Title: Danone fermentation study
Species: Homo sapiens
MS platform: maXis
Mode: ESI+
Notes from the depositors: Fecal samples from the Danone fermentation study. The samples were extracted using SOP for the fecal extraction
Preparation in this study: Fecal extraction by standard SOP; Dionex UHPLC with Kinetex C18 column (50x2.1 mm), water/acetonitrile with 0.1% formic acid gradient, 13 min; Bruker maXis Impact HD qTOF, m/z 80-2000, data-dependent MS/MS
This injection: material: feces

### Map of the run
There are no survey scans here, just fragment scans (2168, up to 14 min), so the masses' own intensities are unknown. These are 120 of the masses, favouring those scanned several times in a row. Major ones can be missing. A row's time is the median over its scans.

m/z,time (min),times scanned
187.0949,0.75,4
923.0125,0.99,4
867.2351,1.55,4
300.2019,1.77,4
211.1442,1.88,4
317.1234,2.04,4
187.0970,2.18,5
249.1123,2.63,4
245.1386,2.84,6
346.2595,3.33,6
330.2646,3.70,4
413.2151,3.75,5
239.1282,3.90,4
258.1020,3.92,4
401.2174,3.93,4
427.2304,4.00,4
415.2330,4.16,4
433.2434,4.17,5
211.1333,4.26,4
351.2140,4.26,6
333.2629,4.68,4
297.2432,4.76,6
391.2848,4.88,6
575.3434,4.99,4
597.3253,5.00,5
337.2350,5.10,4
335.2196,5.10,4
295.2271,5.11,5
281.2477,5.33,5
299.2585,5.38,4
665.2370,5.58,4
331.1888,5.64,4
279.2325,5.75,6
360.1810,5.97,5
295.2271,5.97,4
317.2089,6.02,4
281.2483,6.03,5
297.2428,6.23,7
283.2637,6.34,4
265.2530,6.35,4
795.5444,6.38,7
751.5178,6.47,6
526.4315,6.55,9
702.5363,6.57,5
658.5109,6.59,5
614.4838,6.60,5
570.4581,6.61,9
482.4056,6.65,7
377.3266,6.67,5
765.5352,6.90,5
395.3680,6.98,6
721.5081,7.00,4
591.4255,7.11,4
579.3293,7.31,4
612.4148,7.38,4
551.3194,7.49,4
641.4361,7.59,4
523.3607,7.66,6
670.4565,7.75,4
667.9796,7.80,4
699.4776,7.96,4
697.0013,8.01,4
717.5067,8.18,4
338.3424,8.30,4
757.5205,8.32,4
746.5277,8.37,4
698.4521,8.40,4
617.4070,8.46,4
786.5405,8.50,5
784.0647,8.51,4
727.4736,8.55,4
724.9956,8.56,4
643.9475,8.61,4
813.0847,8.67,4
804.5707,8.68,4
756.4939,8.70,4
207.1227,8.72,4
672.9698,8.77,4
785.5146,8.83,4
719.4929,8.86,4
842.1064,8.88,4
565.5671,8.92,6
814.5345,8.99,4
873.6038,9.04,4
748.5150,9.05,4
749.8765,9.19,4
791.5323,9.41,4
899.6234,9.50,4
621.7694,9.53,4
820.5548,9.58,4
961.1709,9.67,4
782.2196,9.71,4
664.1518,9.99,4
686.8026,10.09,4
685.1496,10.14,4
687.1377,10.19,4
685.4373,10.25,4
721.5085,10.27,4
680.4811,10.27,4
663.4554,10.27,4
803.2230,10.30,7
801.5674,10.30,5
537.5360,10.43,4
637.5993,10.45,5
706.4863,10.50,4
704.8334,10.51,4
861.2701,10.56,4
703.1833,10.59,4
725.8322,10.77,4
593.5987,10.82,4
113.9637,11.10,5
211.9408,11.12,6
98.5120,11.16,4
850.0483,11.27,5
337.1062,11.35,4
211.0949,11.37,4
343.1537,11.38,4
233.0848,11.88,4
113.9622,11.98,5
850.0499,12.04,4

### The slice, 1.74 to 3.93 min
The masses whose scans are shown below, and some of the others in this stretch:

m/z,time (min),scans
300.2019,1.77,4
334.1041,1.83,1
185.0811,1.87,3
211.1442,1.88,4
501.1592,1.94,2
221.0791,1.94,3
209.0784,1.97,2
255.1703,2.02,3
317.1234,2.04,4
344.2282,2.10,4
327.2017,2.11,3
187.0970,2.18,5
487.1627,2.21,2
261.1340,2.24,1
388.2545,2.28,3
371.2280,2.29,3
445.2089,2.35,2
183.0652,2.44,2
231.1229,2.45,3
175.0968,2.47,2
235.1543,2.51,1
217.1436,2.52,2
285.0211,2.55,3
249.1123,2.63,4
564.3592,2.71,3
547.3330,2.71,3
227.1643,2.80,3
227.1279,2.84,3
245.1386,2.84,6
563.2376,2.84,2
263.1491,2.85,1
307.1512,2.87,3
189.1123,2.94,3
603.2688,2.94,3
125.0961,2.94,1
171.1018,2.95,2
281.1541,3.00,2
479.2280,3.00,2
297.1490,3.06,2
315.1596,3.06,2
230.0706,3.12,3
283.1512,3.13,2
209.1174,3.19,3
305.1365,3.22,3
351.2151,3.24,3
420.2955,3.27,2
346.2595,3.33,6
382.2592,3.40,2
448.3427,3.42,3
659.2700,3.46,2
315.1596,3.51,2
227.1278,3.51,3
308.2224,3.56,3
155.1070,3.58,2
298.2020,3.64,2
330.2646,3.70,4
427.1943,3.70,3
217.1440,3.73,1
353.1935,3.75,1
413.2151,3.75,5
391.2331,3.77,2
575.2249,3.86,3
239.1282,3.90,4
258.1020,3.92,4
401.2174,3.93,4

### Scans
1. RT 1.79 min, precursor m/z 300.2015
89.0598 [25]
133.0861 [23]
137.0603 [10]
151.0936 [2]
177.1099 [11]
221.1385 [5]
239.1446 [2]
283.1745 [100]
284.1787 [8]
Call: C12H26O7, seen as [M+NH4]+; assigned to Hexaethylene glycol, OCCOCCOCCOCCOCCOCCO. Class: Organooxygen compounds.
Chance of each structure for C12H26O7 [M+NH4]+: 0.92 Hexaethylene glycol, OCCOCCOCCOCCOCCOCCO; 0.08 something else
Assigned peaks: 89.0598 C4H9O2+ (piece *CCOCCO); 133.0861 C6H13O3+ (piece *CCOCCOCCO); 137.0603 C8H9O2+; 221.1385 C10H21O5+ (piece *CCOCCOCCOCCOCCO); 283.1745 C12H27O7+ loss of NH3

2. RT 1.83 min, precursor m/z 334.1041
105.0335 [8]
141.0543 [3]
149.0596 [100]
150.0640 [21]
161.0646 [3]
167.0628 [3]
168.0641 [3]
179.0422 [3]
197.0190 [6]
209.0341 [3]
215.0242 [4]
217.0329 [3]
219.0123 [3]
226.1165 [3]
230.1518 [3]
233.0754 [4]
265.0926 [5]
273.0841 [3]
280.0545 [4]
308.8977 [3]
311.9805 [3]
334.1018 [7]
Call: Tentative formulas, best first: C15H16N3O6+ 0.62. Top candidate: [M+H]+ of C15H15N3O6. Under C15H16N3O6+: assigned product ions: 197.0190 C7H5N2O5+, 149.0596 C9H9O2+, 105.0335 C7H5O+.

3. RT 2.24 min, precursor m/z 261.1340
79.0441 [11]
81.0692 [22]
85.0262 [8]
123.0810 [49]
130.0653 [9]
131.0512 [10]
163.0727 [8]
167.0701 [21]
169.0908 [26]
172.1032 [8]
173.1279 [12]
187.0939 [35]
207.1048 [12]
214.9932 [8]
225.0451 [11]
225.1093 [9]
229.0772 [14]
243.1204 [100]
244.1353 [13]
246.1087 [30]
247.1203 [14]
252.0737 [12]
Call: Mass differences fit C6H12O6 to 81.0692. Small ions: 130.0653 C9H8N+, 123.0810 C8H11O+, 81.0692 C6H9+.

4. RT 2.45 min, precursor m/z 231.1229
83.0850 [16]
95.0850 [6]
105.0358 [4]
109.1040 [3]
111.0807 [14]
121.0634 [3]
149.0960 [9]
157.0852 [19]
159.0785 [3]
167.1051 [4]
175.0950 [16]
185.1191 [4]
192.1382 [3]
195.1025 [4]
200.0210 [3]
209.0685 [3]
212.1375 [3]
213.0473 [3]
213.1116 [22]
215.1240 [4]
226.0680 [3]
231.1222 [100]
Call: Ion formula C11H19O5+; adduct and structure open.
Assigned peaks: 83.0850 C6H11+; 95.0850 C7H11+; 111.0807 C7H11O+; 149.0960 C10H13O+; 157.0852 C8H13O3+ loss of C3H6O2; 195.1025 C11H15O3+ loss of 2 H2O; 213.1116 C11H17O4+ loss of H2O; 231.1222 C11H19O5+ (precursor)

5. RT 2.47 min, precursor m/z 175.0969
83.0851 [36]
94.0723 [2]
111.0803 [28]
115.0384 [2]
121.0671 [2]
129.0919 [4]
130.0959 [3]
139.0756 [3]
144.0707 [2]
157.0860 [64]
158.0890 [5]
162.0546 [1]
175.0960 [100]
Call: Suberic acid, C8H14O4, [M+H]+, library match (level 2). SMILES O=C(O)CCCCCCC(=O)O Shorthand FA 8:1;O2. No standard was run, so an isomer is possible. (Lipids and lipid-like molecules > Fatty Acyls).
Assigned peaks: 83.0851 C6H11+ loss of C2H4O4; 111.0803 C7H11O+ loss of CH2O2 + H2O; 139.0756 C8H11O2+ loss of 2 H2O; 157.0860 C8H13O3+ loss of H2O; 175.0960 C8H15O4+ (precursor)

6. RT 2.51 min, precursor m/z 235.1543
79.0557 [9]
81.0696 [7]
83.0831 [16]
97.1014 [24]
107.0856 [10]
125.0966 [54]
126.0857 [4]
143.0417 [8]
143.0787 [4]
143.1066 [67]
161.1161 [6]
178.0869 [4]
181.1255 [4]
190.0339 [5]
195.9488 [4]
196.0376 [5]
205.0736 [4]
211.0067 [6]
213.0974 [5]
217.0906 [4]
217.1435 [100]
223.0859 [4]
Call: A weak lead: MG 8:0;O, C11H22O5, [M+H]+.
Assigned peaks: 81.0696 C6H9+; 97.1014 C7H13+; 107.0856 C8H11+; 125.0966 C8H13O+; 143.1066 C8H15O2+ loss of C3H8O3; 217.1435 C11H21O4+ loss of H2O

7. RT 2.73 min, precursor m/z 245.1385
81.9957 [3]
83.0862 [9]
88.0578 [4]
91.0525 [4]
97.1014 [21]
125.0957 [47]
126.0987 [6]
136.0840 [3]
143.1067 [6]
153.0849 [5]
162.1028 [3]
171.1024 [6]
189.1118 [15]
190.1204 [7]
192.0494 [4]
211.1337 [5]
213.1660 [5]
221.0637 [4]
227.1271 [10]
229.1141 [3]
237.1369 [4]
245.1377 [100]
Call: Ion formula C12H21O5+; adduct and structure open.
Assigned peaks: 83.0862 C6H11+; 97.1014 C7H13+; 125.0957 C8H13O+; 143.1067 C8H15O2+; 171.1024 C9H15O3+ loss of C3H6O2; 189.1118 C9H17O4+ loss of C3H4O; 227.1271 C12H19O4+ loss of H2O; 245.1377 C12H21O5+ (precursor)

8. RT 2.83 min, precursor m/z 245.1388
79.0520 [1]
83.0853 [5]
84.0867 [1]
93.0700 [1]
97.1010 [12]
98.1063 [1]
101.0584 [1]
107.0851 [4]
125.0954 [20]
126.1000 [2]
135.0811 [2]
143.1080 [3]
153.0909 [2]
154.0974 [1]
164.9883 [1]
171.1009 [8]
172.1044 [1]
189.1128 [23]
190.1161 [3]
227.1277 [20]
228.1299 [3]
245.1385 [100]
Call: Ion formula C12H21O5+; adduct and structure open.
Assigned peaks: 83.0853 C6H11+; 93.0700 C7H9+; 97.1010 C7H13+; 107.0851 C8H11+; 125.0954 C8H13O+; 135.0811 C9H11O+; 153.0909 C9H13O2+ loss of C3H8O3; 171.1009 C9H15O3+ loss of C3H6O2; 189.1128 C9H17O4+ loss of C3H4O; 227.1277 C12H19O4+ loss of H2O; 245.1385 C12H21O5+ (precursor)

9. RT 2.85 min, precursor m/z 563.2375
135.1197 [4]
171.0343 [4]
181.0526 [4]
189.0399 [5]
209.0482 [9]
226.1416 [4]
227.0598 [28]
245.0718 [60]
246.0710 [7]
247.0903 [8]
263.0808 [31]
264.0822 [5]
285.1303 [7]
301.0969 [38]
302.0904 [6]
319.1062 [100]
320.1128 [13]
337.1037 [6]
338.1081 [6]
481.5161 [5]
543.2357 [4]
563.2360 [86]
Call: Tentative formulas, best first: C29H36N2NaO8+ 0.14.

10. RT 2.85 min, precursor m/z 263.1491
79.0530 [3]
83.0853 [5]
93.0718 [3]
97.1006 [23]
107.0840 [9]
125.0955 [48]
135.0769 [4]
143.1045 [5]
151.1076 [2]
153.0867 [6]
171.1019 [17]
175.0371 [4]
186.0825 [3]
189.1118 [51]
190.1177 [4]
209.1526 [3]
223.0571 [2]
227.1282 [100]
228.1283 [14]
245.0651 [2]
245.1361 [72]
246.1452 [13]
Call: Likely the lipid MG 9:1;O2 (C12H22O6, [M+H]+).
Assigned peaks: 83.0853 C6H11+; 97.1006 C7H13+; 125.0955 C8H13O+; 171.1019 C9H15O3+ loss of C3H8O3; 189.1118 C9H17O4+ loss of C3H6O2; 227.1282 C12H19O4+ loss of 2 H2O

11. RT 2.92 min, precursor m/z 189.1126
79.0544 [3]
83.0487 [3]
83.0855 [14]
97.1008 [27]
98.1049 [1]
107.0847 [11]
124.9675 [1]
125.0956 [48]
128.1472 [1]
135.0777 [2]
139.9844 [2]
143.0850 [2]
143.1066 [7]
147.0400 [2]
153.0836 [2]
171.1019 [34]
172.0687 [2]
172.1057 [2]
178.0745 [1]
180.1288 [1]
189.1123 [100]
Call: [M+H]+ of Azelaic acid (C9H16O4); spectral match. O=C(O)CCCCCCCC(=O)O In shorthand, FA 9:1;O2. Belongs to Lipids and lipid-like molecules / Fatty Acyls.
Assigned peaks: 83.0855 C6H11+; 97.1008 C7H13+ loss of C2H4O4; 107.0847 C8H11+; 125.0956 C8H13O+ loss of CH2O2 + H2O; 143.1066 C8H15O2+ loss of CH2O2; 171.1019 C9H15O3+ loss of H2O; 189.1123 C9H17O4+ (precursor)

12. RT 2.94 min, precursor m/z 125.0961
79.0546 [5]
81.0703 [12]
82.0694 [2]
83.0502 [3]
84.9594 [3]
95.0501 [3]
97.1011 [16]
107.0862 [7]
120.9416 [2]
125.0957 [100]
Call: Ion formula C8H13O+; adduct and structure open.
Assigned peaks: 79.0546 C6H7+ loss of C2H6O; 81.0703 C6H9+ loss of C2H4O; 95.0501 C6H7O+ loss of C2H6; 97.1011 C7H13+ loss of CO; 107.0862 C8H11+ loss of H2O; 125.0957 C8H13O+ (precursor)

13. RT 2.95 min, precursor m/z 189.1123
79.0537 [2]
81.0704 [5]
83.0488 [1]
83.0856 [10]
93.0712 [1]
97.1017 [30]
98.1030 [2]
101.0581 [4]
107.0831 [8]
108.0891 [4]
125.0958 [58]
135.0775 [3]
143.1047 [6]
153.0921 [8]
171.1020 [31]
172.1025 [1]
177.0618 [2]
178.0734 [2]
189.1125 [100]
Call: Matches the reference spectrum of Azelaic acid. Formula C9H16O4, ion [M+H]+, structure C(CCCC(=O)O)CCCC(=O)O. Lipid shorthand: FA 9:1;O2. Compound class: Fatty Acyls.
Assigned peaks: 83.0856 C6H11+; 97.1017 C7H13+ loss of C2H4O4; 125.0958 C8H13O+ loss of CH2O2 + H2O; 171.1020 C9H15O3+ loss of H2O; 189.1125 C9H17O4+ (precursor)

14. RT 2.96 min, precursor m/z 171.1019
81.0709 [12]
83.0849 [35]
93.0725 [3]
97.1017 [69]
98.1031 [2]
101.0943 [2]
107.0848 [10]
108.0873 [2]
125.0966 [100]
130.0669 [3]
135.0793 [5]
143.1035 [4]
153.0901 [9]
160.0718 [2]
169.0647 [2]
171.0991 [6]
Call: Comes out with scan 11, and the two masses fit one molecule, C9H16O4, as [M+H]+ there and [M+H-H2O]+ here. The ion is then C9H15O3+.
Assigned peaks: 81.0709 C6H9+ loss of C3H6O3; 83.0849 C6H11+ loss of C3H4O3; 97.1017 C7H13+ loss of C2H2O3; 107.0848 C8H11+ loss of CH2O2 + H2O; 125.0966 C8H13O+ loss of CH2O2; 153.0901 C9H13O2+ loss of H2O

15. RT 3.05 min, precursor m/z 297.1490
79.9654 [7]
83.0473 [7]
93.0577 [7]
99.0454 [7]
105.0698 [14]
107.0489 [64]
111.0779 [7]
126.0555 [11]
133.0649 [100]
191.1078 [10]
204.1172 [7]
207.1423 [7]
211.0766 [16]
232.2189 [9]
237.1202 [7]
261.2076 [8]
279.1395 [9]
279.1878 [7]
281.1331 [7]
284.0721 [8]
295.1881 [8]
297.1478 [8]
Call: Ion formula C19H21O3+; adduct and structure open.
Assigned peaks: 105.0698 C8H9+; 107.0489 C7H7O+; 133.0649 C9H9O+; 297.1478 C19H21O3+ (precursor)

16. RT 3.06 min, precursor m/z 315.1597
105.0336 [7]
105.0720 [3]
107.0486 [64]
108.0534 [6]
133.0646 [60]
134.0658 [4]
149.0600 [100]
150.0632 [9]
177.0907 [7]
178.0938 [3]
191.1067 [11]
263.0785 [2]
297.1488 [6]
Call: Likely Platyphyllonol, O=C(CCc1ccc(O)cc1)CC(O)CCc1ccc(O)cc1 or a close isomer (C19H22O4, [M+H]+). Class: Diarylheptanoids.
Chance of each structure for C19H22O4 [M+H]+: 0.36 Platyphyllonol, O=C(CCc1ccc(O)cc1)CC(O)CCc1ccc(O)cc1; 0.64 something else
Assigned peaks: 105.0336 C7H5O+; 107.0486 C7H7O+; 133.0646 C9H9O+; 149.0600 C9H9O2+; 177.0907 C11H13O2+; 191.1067 C12H15O2+; 297.1488 C19H21O3+ loss of H2O

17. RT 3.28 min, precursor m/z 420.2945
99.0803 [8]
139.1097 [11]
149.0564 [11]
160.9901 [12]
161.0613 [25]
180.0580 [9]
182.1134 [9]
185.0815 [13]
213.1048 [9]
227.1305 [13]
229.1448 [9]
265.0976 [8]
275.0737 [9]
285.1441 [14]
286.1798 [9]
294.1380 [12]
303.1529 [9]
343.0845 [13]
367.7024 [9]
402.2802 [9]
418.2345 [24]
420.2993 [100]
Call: Small ions: 99.0803 C6H11O+.

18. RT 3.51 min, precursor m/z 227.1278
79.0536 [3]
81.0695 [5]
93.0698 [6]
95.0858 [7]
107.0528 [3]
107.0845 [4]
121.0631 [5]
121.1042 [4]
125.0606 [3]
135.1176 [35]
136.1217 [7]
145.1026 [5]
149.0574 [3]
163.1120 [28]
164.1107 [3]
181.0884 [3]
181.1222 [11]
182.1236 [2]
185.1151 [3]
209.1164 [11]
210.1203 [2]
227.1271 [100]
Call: C12H19O4+; most likely C12H18O4 as [M+H]+. No structure assigned.
Assigned peaks: 79.0536 C6H7+; 81.0695 C6H9+; 93.0698 C7H9+; 95.0858 C7H11+; 125.0606 C7H9O2+; 135.1176 C10H15+ loss of C2H4O4; 163.1120 C11H15O+ loss of CH2O2 + H2O; 181.1222 C11H17O2+ loss of CH2O2; 209.1164 C12H17O3+ loss of H2O; 227.1271 C12H19O4+ (precursor)

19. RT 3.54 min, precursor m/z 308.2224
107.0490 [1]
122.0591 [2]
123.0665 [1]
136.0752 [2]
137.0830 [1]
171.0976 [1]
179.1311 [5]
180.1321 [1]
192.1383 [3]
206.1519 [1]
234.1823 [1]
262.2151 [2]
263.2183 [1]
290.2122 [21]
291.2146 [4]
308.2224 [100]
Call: C18H30NO3+; most likely C18H29NO3 as [M+H]+. No structure assigned. Class: Pyridines and derivatives.
Assigned peaks: 136.0752 C8H10NO+; 179.1311 C11H17NO+•; 192.1383 C12H18NO+; 290.2122 C18H28NO2+ loss of H2O; 308.2224 C18H30NO3+ (precursor)

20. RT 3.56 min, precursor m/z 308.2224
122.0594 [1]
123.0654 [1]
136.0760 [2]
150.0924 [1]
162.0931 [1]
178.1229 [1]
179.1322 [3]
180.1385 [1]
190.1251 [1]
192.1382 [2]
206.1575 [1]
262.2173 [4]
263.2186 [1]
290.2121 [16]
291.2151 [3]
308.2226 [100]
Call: C18H30NO3+; most likely C18H29NO3 as [M+H]+. No structure assigned. Class: Pyridines and derivatives.
Assigned peaks: 122.0594 C7H8NO+; 136.0760 C8H10NO+; 178.1229 C11H16NO+; 192.1382 C12H18NO+; 262.2173 C17H28NO+ loss of CH2O2; 290.2121 C18H28NO2+ loss of H2O; 308.2226 C18H30NO3+ (precursor)

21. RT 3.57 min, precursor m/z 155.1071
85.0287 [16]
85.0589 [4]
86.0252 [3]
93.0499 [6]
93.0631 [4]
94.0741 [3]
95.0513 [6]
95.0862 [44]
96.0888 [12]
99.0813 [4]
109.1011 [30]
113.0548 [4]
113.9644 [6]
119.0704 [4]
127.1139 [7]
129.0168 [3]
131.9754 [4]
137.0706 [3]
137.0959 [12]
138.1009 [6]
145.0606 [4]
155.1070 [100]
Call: Ion formula C9H15O2+; adduct and structure open.
Chance of each structure for C9H14O2 [M+H]+: 0.14 2-(2-methylpropyl)-2,5-dihydropyran-6-one, CC(C)CC1C=CCC(=O)O1; 0.10 5-pentyl-3H-furan-2-one, CCCCCC1=CCC(=O)O1; 0.04 4-pentyl-3H-furan-2-one, CCCCCC1=COC(=O)C1; 0.04 5-methyl-1-oxaspiro[3.5]nonan-2-one, CC1CCCCC12CC(=O)O2; 0.68 something else
Assigned peaks: 85.0287 C4H5O2+ loss of C5H10; 95.0862 C7H11+ loss of C2H4O2; 99.0813 C6H11O+ loss of C3H4O; 109.1011 C8H13+ loss of CH2O2; 137.0959 C9H13O+ loss of H2O; 155.1070 C9H15O2+ (precursor)

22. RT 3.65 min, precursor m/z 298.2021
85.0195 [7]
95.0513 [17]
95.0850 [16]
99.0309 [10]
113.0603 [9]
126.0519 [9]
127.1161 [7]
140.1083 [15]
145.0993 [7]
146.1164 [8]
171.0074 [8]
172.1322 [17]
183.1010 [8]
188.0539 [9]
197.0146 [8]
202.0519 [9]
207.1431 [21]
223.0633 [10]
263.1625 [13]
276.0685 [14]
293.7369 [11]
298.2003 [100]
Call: Ion formula C16H28NO4+; adduct and structure open. A better scan would help confirm this.

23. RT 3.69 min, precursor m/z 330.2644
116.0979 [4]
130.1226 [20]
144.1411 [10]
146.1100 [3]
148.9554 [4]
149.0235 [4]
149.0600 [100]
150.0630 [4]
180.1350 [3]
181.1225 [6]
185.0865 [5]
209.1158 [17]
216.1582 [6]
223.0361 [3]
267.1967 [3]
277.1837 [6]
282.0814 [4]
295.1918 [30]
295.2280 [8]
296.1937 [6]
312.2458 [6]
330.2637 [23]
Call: Ion formula C18H36NO4+; adduct and structure open.
Assigned peaks: 130.1226 C7H16NO+; 149.0600 C9H9O2+; 181.1225 C11H17O2+; 295.2280 C18H31O3+ loss of H2O + NH3; 330.2637 C18H36NO4+ (precursor)

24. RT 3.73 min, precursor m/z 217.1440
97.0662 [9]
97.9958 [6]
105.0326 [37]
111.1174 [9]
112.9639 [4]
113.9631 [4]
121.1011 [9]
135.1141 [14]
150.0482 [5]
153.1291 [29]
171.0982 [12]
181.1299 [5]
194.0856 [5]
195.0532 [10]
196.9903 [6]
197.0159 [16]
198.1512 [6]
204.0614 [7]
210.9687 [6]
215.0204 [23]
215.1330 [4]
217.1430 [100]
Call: Tentative composition C11H21O4+. A better scan would help confirm this.

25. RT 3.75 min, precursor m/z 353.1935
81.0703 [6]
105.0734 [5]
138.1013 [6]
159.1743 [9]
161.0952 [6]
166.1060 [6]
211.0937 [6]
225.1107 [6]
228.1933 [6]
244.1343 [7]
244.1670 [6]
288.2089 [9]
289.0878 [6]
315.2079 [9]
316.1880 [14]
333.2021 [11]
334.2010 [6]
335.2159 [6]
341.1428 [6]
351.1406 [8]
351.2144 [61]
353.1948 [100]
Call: Small ions: 159.1743 C10H23O+, 81.0703 C6H9+.

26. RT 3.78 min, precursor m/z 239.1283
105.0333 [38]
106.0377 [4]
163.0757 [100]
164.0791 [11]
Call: C13H19O4+; most likely C13H18O4 as [M+H]+. No structure assigned. Class: Benzene and substituted derivatives.
Assigned peaks: 105.0333 C7H5O+; 163.0757 C10H11O2+ loss of C3H8O2

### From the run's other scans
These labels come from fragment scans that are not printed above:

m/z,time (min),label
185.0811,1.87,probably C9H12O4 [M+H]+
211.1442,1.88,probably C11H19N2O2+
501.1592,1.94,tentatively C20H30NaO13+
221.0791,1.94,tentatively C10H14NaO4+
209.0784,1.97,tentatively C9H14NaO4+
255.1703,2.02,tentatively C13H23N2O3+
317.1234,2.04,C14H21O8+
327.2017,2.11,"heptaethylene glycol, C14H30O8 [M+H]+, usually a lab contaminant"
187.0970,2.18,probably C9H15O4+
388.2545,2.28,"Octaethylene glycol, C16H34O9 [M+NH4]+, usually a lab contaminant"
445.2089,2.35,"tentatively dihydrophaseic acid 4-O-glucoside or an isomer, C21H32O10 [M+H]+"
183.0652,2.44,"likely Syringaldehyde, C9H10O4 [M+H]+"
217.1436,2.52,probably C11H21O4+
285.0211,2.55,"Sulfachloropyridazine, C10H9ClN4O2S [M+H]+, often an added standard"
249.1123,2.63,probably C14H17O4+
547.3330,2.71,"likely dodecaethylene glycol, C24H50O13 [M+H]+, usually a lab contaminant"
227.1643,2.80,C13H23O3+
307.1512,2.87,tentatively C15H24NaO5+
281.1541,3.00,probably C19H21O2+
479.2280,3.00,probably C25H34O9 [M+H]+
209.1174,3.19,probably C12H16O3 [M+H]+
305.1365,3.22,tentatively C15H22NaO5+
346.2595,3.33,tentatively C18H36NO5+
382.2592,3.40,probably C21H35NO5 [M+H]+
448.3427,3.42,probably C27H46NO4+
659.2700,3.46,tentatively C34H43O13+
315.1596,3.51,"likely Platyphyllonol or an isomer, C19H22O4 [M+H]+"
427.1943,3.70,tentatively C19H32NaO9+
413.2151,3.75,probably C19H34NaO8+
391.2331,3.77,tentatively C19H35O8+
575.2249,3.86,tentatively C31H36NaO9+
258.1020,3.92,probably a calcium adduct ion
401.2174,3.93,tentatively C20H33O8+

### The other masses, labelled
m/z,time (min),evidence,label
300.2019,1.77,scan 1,"Hexaethylene glycol, C12H26O7 [M+NH4]+, usually a lab contaminant"
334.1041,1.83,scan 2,unlabelled
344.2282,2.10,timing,"probably [M+NH4]+ of the molecule that gives 327.2017 (heptaethylene glycol), usually a lab contaminant"
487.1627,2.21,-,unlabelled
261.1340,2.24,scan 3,unlabelled
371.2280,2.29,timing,"probably [M+H]+ of the molecule that gives 388.2545 (Octaethylene glycol), usually a lab contaminant"
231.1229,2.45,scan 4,C11H19O5+
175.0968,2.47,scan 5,"putatively Suberic acid, C8H14O4 [M+H]+"
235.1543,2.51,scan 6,"tentatively MG 8:0;O, C11H22O5 [M+H]+"
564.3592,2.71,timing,"probably [M+NH4]+ of the molecule that gives 547.3330 (likely dodecaethylene glycol), usually a lab contaminant"
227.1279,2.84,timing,probably [M+H-2H2O]+ of the molecule that gives 263.1491 (likely MG 9:1;O2)
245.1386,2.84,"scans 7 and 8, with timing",probably [M+H-H2O]+ of the molecule that gives 263.1491 (likely MG 9:1;O2)
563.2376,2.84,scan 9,unlabelled
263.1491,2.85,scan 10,"likely MG 9:1;O2, C12H22O6 [M+H]+"
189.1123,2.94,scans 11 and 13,"putatively Azelaic acid, C9H16O4 [M+H]+"
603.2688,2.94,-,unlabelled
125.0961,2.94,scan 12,C8H13O+
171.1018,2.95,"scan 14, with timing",probably [M+H-H2O]+ of the molecule that gives 189.1123 (putatively Azelaic acid)
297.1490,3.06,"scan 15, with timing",probably [M+H-H2O]+ of the molecule that gives 315.1596 (likely Platyphyllonol or an isomer)
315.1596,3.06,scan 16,"likely Platyphyllonol or an isomer, C19H22O4 [M+H]+"
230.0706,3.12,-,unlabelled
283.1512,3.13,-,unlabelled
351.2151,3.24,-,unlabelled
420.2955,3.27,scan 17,unlabelled
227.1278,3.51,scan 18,probably C12H18O4 [M+H]+
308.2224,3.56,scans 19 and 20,probably C18H29NO3 [M+H]+
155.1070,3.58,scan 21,C9H15O2+
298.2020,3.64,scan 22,probably C16H28NO4+
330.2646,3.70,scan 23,C18H36NO4+
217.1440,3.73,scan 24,tentatively C11H21O4+
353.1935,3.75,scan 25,unlabelled
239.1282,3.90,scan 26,probably C13H18O4 [M+H]+

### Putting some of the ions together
- At 2.11 min, 2 masses probably come from one molecule, heptaethylene glycol (C14H30O8), usually a lab contaminant: 327.2017 [M+H]+ and 344.2282 [M+NH4]+.
- At 2.28 min, 2 masses probably come from one molecule, Octaethylene glycol (C16H34O9), usually a lab contaminant: 388.2545 [M+NH4]+ and 371.2280 [M+H]+.
- At 2.71 min, 2 masses probably come from one molecule, likely dodecaethylene glycol (C24H50O13), usually a lab contaminant: 547.3330 [M+H]+ and 564.3592 [M+NH4]+.
- At 2.85 min, 3 masses probably come from one molecule, likely MG 9:1;O2 (C12H22O6): 263.1491 [M+H]+, 245.1386 [M+H-H2O]+ and 227.1279 [M+H-2H2O]+.
- At 2.94 min, 2 masses probably come from one molecule, putatively Azelaic acid (C9H16O4): 189.1123 [M+H]+ and 171.1018 [M+H-H2O]+.
- At 3.06 min, 2 masses probably come from one molecule, likely Platyphyllonol or an isomer (C19H22O4): 315.1596 [M+H]+ and 297.1490 [M+H-H2O]+.